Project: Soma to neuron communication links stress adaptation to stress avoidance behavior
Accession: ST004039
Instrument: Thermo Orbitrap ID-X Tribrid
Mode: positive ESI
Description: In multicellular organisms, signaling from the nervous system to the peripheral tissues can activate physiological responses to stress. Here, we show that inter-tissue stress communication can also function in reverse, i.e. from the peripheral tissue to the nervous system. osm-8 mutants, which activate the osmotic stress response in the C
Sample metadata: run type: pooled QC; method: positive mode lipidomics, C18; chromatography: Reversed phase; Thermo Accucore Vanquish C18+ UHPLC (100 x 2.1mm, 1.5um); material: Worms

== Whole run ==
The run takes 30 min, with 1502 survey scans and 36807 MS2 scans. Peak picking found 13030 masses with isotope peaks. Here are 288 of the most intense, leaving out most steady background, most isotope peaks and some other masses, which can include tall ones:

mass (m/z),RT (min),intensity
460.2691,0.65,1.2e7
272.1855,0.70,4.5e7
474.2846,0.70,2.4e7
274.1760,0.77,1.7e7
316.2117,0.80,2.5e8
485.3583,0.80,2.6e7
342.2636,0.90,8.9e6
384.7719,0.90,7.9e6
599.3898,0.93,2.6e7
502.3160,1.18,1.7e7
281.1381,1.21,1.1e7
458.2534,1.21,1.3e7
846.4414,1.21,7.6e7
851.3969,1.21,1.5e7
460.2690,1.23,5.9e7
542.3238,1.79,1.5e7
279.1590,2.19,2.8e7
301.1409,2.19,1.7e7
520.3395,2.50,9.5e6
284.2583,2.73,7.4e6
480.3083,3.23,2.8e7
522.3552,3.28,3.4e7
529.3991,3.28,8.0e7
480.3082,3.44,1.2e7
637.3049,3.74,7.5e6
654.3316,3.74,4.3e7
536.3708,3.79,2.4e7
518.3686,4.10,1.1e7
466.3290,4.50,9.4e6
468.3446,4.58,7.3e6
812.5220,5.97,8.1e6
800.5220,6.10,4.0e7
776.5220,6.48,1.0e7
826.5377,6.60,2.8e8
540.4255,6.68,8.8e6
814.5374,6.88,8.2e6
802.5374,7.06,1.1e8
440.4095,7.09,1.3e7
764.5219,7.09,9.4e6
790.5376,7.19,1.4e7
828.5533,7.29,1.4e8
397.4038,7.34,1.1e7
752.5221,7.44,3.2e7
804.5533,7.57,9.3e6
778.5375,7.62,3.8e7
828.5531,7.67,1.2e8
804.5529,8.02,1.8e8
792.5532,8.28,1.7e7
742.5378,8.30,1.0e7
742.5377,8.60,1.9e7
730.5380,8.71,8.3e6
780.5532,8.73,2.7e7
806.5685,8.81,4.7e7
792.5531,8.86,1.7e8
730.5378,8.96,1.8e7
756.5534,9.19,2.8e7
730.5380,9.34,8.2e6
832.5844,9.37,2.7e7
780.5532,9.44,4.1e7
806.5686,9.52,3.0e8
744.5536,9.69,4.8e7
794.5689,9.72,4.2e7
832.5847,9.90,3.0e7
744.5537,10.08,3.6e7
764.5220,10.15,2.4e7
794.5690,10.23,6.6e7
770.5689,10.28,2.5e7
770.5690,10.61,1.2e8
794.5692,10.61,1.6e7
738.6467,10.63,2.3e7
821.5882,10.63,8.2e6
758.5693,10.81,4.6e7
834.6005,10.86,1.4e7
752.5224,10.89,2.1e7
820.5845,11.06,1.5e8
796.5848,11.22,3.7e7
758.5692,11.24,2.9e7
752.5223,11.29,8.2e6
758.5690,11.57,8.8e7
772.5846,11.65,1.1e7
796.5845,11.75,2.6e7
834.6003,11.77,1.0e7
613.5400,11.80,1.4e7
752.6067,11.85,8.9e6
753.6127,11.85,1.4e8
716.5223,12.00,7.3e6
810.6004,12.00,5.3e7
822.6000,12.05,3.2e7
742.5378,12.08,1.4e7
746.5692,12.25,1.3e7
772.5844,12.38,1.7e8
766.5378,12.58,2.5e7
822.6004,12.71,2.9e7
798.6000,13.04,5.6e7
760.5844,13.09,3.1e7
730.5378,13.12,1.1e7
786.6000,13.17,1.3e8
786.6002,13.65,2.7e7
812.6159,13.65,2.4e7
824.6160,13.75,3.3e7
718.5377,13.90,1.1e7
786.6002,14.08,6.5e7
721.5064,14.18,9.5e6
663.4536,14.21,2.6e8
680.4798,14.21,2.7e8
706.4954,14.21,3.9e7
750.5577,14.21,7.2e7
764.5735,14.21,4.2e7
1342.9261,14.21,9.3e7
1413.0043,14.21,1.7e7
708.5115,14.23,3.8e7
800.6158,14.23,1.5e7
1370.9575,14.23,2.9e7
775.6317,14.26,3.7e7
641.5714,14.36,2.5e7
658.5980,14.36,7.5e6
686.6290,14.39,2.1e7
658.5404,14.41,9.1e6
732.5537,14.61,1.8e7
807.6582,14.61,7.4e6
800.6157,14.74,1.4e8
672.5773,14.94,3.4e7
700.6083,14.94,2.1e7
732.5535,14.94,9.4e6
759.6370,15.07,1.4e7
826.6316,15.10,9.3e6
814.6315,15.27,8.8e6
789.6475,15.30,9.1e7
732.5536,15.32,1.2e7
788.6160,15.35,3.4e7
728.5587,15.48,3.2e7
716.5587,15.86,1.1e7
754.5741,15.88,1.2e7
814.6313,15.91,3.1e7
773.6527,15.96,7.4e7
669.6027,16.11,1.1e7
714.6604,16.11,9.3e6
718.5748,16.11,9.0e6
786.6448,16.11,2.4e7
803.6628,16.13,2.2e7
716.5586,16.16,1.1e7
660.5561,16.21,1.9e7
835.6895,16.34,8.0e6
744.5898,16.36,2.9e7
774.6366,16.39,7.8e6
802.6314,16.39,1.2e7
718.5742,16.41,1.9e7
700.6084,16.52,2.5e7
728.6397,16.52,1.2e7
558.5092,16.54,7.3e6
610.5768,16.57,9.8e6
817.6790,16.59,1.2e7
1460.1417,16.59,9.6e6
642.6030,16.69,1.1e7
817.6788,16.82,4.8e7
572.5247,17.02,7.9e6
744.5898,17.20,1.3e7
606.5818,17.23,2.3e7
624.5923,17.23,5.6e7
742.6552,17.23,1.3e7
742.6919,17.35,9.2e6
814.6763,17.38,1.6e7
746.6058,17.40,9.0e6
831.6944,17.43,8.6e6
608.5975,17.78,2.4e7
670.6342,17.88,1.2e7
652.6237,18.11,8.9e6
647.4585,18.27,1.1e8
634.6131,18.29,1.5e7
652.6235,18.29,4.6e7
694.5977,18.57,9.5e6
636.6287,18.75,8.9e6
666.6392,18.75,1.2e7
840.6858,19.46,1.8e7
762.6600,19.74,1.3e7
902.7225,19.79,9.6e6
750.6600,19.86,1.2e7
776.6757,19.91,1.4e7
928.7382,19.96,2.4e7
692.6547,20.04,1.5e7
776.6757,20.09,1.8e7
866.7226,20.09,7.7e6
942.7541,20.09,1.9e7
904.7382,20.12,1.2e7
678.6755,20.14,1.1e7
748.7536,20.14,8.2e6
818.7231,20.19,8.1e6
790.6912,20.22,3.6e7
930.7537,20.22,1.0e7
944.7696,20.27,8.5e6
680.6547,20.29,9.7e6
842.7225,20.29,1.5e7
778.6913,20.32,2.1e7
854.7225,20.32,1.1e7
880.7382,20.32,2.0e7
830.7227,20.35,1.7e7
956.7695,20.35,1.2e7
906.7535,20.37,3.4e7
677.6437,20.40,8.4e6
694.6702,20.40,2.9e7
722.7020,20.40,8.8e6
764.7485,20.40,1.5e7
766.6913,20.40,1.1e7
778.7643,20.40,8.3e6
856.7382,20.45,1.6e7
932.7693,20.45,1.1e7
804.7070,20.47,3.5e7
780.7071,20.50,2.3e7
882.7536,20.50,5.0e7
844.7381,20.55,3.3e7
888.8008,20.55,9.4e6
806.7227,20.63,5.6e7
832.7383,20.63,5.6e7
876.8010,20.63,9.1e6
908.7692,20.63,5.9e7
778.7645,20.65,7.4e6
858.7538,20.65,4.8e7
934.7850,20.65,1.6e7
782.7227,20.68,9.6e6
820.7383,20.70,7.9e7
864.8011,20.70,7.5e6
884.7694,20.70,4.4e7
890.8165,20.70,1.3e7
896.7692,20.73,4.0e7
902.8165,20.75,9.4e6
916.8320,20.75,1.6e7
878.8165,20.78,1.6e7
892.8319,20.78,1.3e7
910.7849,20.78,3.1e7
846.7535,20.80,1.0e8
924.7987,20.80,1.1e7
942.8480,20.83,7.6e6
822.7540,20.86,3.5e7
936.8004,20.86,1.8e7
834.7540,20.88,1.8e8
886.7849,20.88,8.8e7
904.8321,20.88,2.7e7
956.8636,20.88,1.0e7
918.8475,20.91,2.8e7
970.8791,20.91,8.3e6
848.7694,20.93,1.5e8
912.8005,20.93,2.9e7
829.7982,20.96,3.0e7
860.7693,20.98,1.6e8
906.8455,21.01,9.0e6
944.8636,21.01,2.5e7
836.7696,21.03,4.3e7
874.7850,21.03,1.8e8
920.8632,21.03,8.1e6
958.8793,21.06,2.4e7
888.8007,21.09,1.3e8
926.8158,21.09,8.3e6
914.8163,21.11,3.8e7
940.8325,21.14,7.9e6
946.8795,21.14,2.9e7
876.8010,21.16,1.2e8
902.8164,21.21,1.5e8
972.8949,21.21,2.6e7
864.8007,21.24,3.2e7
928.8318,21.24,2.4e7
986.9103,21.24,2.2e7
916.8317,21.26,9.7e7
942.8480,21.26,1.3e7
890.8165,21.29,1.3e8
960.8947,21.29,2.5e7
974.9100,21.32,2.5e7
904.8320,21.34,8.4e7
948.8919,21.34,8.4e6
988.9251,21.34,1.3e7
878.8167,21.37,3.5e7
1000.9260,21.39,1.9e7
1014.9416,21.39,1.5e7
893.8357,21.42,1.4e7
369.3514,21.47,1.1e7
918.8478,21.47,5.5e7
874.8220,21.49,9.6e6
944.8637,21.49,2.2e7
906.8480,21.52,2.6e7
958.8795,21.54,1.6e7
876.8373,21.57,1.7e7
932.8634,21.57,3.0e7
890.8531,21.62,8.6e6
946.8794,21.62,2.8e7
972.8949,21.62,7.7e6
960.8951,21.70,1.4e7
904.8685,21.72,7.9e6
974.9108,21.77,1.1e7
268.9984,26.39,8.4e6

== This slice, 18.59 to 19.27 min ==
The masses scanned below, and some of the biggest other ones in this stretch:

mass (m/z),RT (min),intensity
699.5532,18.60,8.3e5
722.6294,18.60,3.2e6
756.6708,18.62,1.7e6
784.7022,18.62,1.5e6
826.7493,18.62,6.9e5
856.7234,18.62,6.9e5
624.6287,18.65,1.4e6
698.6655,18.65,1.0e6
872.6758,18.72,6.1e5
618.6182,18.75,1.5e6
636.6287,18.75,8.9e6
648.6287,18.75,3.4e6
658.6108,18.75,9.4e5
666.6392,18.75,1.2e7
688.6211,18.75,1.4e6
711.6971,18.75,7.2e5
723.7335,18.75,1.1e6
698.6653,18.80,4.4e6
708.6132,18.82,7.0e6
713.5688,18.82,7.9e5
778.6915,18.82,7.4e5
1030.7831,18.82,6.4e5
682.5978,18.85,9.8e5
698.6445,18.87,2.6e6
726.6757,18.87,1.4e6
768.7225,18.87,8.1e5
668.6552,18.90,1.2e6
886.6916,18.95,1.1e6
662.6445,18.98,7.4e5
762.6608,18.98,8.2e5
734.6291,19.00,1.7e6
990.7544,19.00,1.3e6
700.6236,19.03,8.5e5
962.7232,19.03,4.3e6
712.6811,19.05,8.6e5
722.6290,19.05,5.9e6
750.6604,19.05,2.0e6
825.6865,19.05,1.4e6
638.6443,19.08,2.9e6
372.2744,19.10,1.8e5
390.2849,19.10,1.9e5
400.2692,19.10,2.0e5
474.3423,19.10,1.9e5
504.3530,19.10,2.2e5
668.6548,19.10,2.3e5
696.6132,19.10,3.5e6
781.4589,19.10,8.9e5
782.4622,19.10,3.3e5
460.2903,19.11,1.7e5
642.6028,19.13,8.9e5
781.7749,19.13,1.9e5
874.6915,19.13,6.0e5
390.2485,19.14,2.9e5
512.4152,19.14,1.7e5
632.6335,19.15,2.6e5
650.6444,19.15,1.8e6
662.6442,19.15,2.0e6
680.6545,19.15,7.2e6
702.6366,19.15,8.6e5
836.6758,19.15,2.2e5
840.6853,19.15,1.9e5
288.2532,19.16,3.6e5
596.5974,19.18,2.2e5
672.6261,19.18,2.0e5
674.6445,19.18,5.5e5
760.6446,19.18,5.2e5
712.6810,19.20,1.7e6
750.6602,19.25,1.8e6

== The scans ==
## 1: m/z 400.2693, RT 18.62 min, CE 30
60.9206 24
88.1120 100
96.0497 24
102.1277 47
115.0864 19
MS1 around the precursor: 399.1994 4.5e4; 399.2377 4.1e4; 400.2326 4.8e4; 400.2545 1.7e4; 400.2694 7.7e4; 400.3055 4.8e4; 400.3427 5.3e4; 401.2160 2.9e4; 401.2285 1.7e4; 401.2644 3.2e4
Best ion formula, uncertain: C21H38NO6+. Another ion of the same compound would help confirm this. The spectrum may be mixed.
Peaks:
- 88.1120 C5H14N+
- 102.1277 C6H16N+

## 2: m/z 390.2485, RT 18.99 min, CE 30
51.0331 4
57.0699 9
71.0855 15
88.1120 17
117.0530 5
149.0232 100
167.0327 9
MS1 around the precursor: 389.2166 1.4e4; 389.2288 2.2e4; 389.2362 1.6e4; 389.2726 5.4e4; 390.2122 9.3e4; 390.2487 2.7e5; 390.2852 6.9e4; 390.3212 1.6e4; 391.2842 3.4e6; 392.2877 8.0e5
Best ion formula, uncertain: C19H36NO7+. Another ion of the same compound would help confirm this.
Peaks:
- 57.0699 C4H9+
- 71.0855 C5H11+
- 88.1120 C5H14N+
- 149.0232 C8H5O3+
- 167.0327 C8H7O4+

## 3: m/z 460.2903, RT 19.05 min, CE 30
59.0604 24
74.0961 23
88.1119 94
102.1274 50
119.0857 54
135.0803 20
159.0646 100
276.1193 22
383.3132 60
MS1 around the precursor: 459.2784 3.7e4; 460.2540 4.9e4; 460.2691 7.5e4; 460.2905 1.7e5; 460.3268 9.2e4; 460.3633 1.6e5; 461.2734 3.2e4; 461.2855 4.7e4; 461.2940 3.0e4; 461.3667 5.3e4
Best ion formula, uncertain: C23H42NO8+. This spectrum alone may not be enough to confirm it. The spectrum may be mixed.
Peaks:
- 119.0857 C9H11+
- 135.0803 C9H11O+
- 159.0646 C7H11O4+

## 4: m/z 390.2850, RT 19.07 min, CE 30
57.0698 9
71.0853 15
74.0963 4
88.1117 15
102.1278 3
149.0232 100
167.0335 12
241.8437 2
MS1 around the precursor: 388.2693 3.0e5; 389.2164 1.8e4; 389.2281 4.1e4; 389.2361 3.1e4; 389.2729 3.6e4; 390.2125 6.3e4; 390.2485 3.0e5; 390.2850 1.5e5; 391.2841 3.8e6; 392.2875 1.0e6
Best ion formula, uncertain: C20H40NO6+. Another ion of the same compound would help confirm this. The spectrum may be mixed.
Peaks:
- 57.0698 C4H9+
- 71.0853 C5H11+
- 74.0963 C4H12N+
- 88.1117 C5H14N+
- 149.0232 C8H5O3+
- 167.0335 C8H7O4+

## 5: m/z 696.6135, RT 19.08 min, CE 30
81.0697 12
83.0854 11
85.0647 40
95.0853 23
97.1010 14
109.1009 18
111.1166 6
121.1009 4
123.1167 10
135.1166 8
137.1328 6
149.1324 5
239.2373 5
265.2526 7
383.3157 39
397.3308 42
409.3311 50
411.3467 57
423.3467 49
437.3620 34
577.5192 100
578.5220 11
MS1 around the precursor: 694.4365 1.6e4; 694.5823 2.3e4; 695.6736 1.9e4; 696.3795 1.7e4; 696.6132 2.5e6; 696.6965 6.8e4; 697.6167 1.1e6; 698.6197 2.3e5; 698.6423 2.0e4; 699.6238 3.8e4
Best ion formula, uncertain: C42H82NO6+.
Peaks:
- 81.0697 C6H9+
- 83.0854 C6H11+
- 85.0647 C5H9O+
- 95.0853 C7H11+
- 97.1010 C7H13+
- 109.1009 C8H13+
- 111.1166 C8H15+
- 121.1009 C9H13+
- 123.1167 C9H15+
- 135.1166 C10H15+
- 137.1328 C10H17+
- 149.1324 C11H17+
- 239.2373 C16H31O+
- 265.2526 C18H33O+
- 383.3157 C23H43O4+
- 397.3308 C24H45O4+
- 409.3311 C25H45O4+
- 411.3467 C25H47O4+
- 423.3467 C26H47O4+
- 437.3620 C27H49O4+
- 577.5192 C37H69O4+ loss of C5H13NO2

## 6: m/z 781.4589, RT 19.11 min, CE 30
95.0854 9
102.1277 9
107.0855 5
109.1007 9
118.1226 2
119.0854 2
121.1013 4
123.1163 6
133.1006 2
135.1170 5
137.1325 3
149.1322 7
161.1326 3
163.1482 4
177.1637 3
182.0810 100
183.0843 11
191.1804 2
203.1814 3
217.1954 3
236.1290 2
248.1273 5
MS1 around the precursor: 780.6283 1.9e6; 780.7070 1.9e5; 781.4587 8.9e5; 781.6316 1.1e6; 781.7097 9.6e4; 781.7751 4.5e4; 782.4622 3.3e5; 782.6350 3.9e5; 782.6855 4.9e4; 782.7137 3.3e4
Low-mass fragments fit 149.1322 C11H17+, 135.1170 C10H15+, 123.1163 C9H15+, 109.1007 C8H13+, 102.1277 C6H16N+, 95.0854 C7H11+. Formula: undetermined. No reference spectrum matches. The spectrum may be mixed.

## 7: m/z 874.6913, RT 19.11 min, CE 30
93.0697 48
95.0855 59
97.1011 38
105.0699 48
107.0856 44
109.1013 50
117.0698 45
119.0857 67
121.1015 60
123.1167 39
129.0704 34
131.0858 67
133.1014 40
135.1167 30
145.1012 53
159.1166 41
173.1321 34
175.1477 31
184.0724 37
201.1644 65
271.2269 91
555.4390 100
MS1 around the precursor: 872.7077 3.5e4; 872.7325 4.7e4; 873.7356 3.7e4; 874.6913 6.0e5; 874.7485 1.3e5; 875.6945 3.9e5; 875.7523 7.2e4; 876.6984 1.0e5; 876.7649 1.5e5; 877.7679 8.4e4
Low-mass fragments fit 173.1321 C13H17+, 159.1166 C12H15+, 145.1012 C11H13+, 135.1167 C10H15+, 123.1167 C9H15+, 119.0857 C9H11+, 117.0698 C9H9+, 109.1013 C8H13+, 107.0856 C8H11+, 105.0699 C8H9+, 97.1011 C7H13+, 95.0855 C7H11+, 93.0697 C7H9+. Formula: undetermined. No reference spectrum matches.

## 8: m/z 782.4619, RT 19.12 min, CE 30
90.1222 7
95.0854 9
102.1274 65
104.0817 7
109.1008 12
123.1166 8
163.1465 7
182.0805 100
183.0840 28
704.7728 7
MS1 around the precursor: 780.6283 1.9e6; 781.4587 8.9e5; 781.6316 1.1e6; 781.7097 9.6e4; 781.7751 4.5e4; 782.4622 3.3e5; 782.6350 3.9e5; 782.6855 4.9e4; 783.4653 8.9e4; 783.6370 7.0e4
Low-mass fragments fit 123.1166 C9H15+, 109.1008 C8H13+, 104.0817 C3H10N3O+, 102.1274 C6H16N+, 95.0854 C7H11+. Formula: undetermined. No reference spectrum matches. The spectrum may be mixed.

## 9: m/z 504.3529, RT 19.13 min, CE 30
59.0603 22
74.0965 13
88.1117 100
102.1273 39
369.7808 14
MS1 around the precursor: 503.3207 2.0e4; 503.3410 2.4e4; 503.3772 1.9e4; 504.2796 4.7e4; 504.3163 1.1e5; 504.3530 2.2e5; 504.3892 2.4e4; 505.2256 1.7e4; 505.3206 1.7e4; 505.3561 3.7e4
Low-mass fragments fit 102.1273 C6H16N+, 88.1117 C5H14N+, 74.0965 C4H12N+, 59.0603 C2H7N2+. Formula: undetermined. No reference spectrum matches.

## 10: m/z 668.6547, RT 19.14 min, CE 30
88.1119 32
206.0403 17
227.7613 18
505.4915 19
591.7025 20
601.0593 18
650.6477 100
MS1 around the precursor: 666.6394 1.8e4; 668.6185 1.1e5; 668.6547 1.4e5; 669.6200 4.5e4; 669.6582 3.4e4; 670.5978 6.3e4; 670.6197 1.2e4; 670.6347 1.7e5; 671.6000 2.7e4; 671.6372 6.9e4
Best ion formula, uncertain: C42H86NO4+.

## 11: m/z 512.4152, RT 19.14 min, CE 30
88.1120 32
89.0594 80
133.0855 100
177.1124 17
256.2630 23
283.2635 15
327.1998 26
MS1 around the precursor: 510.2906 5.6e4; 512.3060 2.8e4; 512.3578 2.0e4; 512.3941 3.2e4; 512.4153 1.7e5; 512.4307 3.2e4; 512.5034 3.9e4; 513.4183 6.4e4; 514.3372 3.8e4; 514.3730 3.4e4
The ion is C26H58NO8+. Class: Organooxygen compounds.
Peaks:
- 89.0594 C4H9O2+
- 133.0855 C6H13O3+
- 177.1124 C8H17O4+
- 256.2630 C16H34NO+
- 327.1998 C14H31O8+ loss of C12H27N

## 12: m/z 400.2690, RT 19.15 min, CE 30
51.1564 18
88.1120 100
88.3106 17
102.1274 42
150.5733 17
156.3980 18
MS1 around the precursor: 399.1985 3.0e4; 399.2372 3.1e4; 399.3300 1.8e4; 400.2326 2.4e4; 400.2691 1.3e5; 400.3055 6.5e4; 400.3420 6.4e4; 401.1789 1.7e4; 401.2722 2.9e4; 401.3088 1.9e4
Best ion formula, uncertain: C21H38NO6+. This scan alone may not settle the call. The spectrum may be mixed.
Peaks:
- 88.1120 C5H14N+
- 102.1274 C6H16N+

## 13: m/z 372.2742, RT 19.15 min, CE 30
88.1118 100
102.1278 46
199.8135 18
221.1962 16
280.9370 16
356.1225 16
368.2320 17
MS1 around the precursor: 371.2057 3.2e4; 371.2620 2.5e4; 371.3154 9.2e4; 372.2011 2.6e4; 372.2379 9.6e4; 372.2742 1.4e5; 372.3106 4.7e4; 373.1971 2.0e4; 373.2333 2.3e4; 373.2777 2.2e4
Best ion formula, uncertain: C20H38NO5+. The spectrum may be mixed.

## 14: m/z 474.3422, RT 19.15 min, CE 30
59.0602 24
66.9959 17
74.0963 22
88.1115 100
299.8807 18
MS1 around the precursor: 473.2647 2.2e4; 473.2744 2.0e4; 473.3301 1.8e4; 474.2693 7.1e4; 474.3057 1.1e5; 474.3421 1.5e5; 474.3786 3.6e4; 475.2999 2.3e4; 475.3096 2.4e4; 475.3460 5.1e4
Low-mass fragments fit 88.1115 C5H14N+, 74.0963 C4H12N+, 59.0602 C2H7N2+. Formula: undetermined. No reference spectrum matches. The spectrum may be mixed.

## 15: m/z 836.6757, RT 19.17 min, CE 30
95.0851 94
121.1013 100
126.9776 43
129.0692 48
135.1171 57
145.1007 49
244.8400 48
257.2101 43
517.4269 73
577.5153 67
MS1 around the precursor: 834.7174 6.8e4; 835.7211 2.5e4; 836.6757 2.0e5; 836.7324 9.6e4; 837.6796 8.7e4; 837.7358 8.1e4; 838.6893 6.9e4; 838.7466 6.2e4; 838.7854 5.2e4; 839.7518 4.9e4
Best ion formula, uncertain: C53H90NO6+.
Peaks:
- 95.0851 C7H11+
- 121.1013 C9H13+
- 129.0692 C10H9+
- 135.1171 C10H15+
- 145.1007 C11H13+
- 257.2101 C15H29O3+
- 517.4269 C36H55NO+•

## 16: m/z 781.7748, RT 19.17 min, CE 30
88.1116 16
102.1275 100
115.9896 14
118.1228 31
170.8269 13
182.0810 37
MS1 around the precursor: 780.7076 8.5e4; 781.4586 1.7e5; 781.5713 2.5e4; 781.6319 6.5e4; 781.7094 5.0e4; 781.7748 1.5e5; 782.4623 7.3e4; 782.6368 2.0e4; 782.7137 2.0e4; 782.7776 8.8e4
Low-mass fragments fit 118.1228 C6H16NO+, 102.1275 C6H16N+, 88.1116 C5H14N+. Formula: undetermined. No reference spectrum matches. The spectrum may be mixed.

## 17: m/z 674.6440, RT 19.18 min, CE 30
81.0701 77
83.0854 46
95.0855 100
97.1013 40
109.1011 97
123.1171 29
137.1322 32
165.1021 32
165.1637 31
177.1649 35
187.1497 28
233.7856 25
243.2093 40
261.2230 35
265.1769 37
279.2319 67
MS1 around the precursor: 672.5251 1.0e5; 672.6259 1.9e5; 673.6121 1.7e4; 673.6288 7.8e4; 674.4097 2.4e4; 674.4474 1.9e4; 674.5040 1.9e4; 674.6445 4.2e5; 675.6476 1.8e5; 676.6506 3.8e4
Ion C44H84NO3+, likely [M+NH4]+ of C44H80O3; structure open.
Peaks:
- 81.0701 C6H9+
- 83.0854 C6H11+
- 95.0855 C7H11+
- 97.1013 C7H13+
- 109.1011 C8H13+
- 123.1171 C9H15+
- 137.1322 C10H17+
- 165.1637 C12H21+
- 279.2319 C18H31O2+

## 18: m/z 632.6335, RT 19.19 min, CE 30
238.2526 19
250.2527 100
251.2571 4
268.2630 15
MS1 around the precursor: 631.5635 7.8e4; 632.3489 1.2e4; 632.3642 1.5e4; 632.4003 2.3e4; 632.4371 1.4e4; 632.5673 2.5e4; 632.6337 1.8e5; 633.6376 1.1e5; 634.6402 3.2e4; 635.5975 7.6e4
The ion is C42H82NO2+. Class: Sphingolipids.
Peaks:
- 238.2526 C16H32N+
- 250.2527 C17H32N+
- 268.2630 C17H34NO+

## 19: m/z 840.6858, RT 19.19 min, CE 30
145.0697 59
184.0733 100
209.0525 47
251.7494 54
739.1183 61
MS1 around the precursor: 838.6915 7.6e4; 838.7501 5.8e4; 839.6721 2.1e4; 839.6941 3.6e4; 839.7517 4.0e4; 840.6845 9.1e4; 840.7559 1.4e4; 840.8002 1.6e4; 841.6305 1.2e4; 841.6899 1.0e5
Precursor ion composition C49H95NO7P+; no structure assigned.
Peaks:
- 184.0733 C5H15NO4P+

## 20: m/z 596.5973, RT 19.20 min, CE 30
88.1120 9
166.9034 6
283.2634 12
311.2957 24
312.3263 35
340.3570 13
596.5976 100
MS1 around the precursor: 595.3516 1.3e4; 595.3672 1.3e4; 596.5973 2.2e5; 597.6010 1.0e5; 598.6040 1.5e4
The ion is C38H78NO3+. Class: Fatty Acyls.
Peaks:
- 283.2634 C18H35O2+
- 312.3263 C20H42NO+
- 340.3570 C22H46NO+
- 596.5976 C38H78NO3+ (precursor)

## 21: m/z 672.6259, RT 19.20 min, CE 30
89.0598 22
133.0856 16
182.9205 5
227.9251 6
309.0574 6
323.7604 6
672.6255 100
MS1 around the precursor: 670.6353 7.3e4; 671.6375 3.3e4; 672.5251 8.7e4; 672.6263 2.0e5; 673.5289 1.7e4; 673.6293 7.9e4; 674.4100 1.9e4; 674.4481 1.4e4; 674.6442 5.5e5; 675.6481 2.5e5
Lipid Cer 42:1;O2 (C42H83NO3, [M+Na]+); chains and positions are not fixed. Another ion of the same compound would help confirm this.

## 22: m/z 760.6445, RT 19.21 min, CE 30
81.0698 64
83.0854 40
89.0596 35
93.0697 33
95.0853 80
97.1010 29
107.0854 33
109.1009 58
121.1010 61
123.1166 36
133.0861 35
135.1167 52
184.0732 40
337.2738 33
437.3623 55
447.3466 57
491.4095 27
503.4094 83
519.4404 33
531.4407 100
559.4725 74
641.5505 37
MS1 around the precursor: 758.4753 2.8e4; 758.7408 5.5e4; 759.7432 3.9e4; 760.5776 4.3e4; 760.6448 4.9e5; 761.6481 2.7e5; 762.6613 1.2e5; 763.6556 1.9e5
Level 4: C47H86NO6+.
Peaks:
- 81.0698 C6H9+
- 83.0854 C6H11+
- 93.0697 C7H9+
- 95.0853 C7H11+
- 97.1010 C7H13+
- 107.0854 C8H11+
- 109.1009 C8H13+
- 121.1010 C9H13+
- 123.1166 C9H15+
- 135.1167 C10H15+
- 337.2738 C21H37O3+
- 437.3623 C27H49O4+
- 447.3466 C28H47O4+
- 491.4095 C31H55O4+
- 503.4094 C32H55O4+
- 519.4404 C33H59O4+
- 531.4407 C34H59O4+
- 559.4725 C36H63O4+
- 641.5505 C42H73O4+ loss of C5H13NO2

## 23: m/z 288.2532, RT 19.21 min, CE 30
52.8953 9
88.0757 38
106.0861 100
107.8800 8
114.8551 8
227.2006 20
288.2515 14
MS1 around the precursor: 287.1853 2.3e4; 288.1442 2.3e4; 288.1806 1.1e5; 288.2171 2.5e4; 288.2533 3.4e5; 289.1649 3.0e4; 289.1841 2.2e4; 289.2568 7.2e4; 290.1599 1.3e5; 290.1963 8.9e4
[M+H]+ of C16H33NO3: Lauryl diethanolamide, CCCCCCCCCCCC(=O)N(CCO)CCO, or an isomer much like it. Class: Fatty Acyls.
Structure candidates for C16H33NO3 [M+H]+, most likely first:
- Lauryl diethanolamide, CCCCCCCCCCCC(=O)N(CCO)CCO, p=16%
- something else, p=84%
Peaks:
- 88.0757 C4H10NO+
- 106.0861 C4H12NO2+ loss of C12H22O
- 227.2006 C14H27O2+ loss of C2H7NO
- 288.2515 C16H34NO3+ (precursor)

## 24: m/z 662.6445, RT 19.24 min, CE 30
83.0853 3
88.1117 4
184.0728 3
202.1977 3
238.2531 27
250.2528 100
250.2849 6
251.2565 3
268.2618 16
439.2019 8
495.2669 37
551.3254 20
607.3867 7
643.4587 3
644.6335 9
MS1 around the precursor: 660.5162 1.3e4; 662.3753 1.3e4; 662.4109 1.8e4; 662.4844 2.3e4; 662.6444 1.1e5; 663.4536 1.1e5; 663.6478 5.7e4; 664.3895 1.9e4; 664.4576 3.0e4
Ion C43H84NO3+, likely [M+H]+ of C43H83NO3; structure open. Class: Sphingolipids.
Peaks:
- 88.1117 C5H14N+
- 238.2531 C16H32N+
- 250.2528 C17H32N+
- 644.6335 C43H82NO2+ loss of H2O

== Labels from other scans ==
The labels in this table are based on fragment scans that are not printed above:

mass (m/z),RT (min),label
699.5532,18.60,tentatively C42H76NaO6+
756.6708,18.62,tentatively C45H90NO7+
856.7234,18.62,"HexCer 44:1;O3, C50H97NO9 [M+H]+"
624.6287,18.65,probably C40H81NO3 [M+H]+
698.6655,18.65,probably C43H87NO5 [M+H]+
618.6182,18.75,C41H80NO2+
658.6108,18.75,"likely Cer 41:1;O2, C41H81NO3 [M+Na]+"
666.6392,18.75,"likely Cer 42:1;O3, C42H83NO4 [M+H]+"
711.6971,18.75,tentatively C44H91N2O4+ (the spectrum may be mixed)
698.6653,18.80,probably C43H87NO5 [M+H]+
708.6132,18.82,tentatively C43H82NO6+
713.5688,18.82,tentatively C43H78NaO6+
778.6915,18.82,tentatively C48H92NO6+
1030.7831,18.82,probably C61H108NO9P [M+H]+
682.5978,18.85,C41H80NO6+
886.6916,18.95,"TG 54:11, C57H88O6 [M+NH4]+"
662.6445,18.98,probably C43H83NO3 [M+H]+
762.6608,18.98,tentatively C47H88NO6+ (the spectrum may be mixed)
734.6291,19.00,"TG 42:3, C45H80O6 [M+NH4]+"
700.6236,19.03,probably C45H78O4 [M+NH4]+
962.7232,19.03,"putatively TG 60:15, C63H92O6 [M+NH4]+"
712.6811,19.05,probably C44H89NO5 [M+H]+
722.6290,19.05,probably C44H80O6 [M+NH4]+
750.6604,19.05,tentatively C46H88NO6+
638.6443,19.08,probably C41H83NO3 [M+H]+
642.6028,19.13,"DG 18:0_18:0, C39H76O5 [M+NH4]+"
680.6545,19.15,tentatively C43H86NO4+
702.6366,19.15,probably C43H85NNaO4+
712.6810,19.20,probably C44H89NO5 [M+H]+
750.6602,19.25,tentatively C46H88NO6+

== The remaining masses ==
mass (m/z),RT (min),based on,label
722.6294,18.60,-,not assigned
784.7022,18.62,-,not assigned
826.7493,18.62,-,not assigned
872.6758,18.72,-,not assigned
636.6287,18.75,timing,probably [M+H]+ of the molecule that gives 658.6108 (likely Cer 41:1;O2)
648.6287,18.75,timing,probably [M+H-H2O]+ of the molecule that gives 666.6392 (likely Cer 42:1;O3)
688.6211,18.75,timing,probably [M+Na]+ of the molecule that gives 666.6392 (likely Cer 42:1;O3)
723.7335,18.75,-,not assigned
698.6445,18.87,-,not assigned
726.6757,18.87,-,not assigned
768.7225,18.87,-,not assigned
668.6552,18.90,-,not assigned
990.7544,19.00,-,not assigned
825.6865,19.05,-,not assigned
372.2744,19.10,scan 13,tentatively C20H38NO5+ (the spectrum may be mixed)
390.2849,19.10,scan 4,tentatively C20H40NO6+ (the spectrum may be mixed)
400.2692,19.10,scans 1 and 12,tentatively C21H38NO6+ (the spectrum may be mixed)
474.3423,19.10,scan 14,not assigned
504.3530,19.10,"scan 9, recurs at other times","not assigned (perhaps background, or a peak's tail)"
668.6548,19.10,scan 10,tentatively C42H86NO4+
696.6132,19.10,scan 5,tentatively C42H82NO6+
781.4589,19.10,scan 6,not assigned
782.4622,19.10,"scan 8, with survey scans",probably an isotope peak of 781.4589
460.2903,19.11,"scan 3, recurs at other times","tentatively C23H42NO8+ (the spectrum may be mixed) (perhaps background, or a peak's tail)"
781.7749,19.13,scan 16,not assigned
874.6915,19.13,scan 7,not assigned
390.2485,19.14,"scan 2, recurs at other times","tentatively C19H36NO7+ (perhaps background, or a peak's tail)"
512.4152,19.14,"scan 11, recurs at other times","C26H58NO8+ (perhaps background, or a peak's tail)"
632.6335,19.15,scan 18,C42H82NO2+
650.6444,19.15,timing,probably [M+H]+ of the molecule that gives 672.6261 (likely Cer 42:1;O2)
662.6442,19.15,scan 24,probably C43H83NO3 [M+H]+
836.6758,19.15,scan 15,tentatively C53H90NO6+
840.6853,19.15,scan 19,C49H95NO7P+
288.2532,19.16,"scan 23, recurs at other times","Lauryl diethanolamide or an isomer, C16H33NO3 [M+H]+, usually a lab contaminant (perhaps background, or a peak's tail)"
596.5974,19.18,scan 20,C38H78NO3+
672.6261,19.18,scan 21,"likely Cer 42:1;O2, C42H83NO3 [M+Na]+"
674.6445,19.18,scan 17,probably C44H80O3 [M+NH4]+
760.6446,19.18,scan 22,C47H86NO6+

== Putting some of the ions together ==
- At 18.75 min, 3 masses probably come from one molecule, likely Cer 42:1;O3 (C42H83NO4): 666.6392 [M+H]+, 688.6211 [M+Na]+ and 648.6287 [M+H-H2O]+.
- At 18.75 min, 2 masses probably come from one molecule, likely Cer 41:1;O2 (C41H81NO3): 658.6108 [M+Na]+ and 636.6287 [M+H]+.
- At 19.18 min, 2 masses probably come from one molecule, likely Cer 42:1;O2 (C42H83NO3): 672.6261 [M+Na]+ and 650.6444 [M+H]+.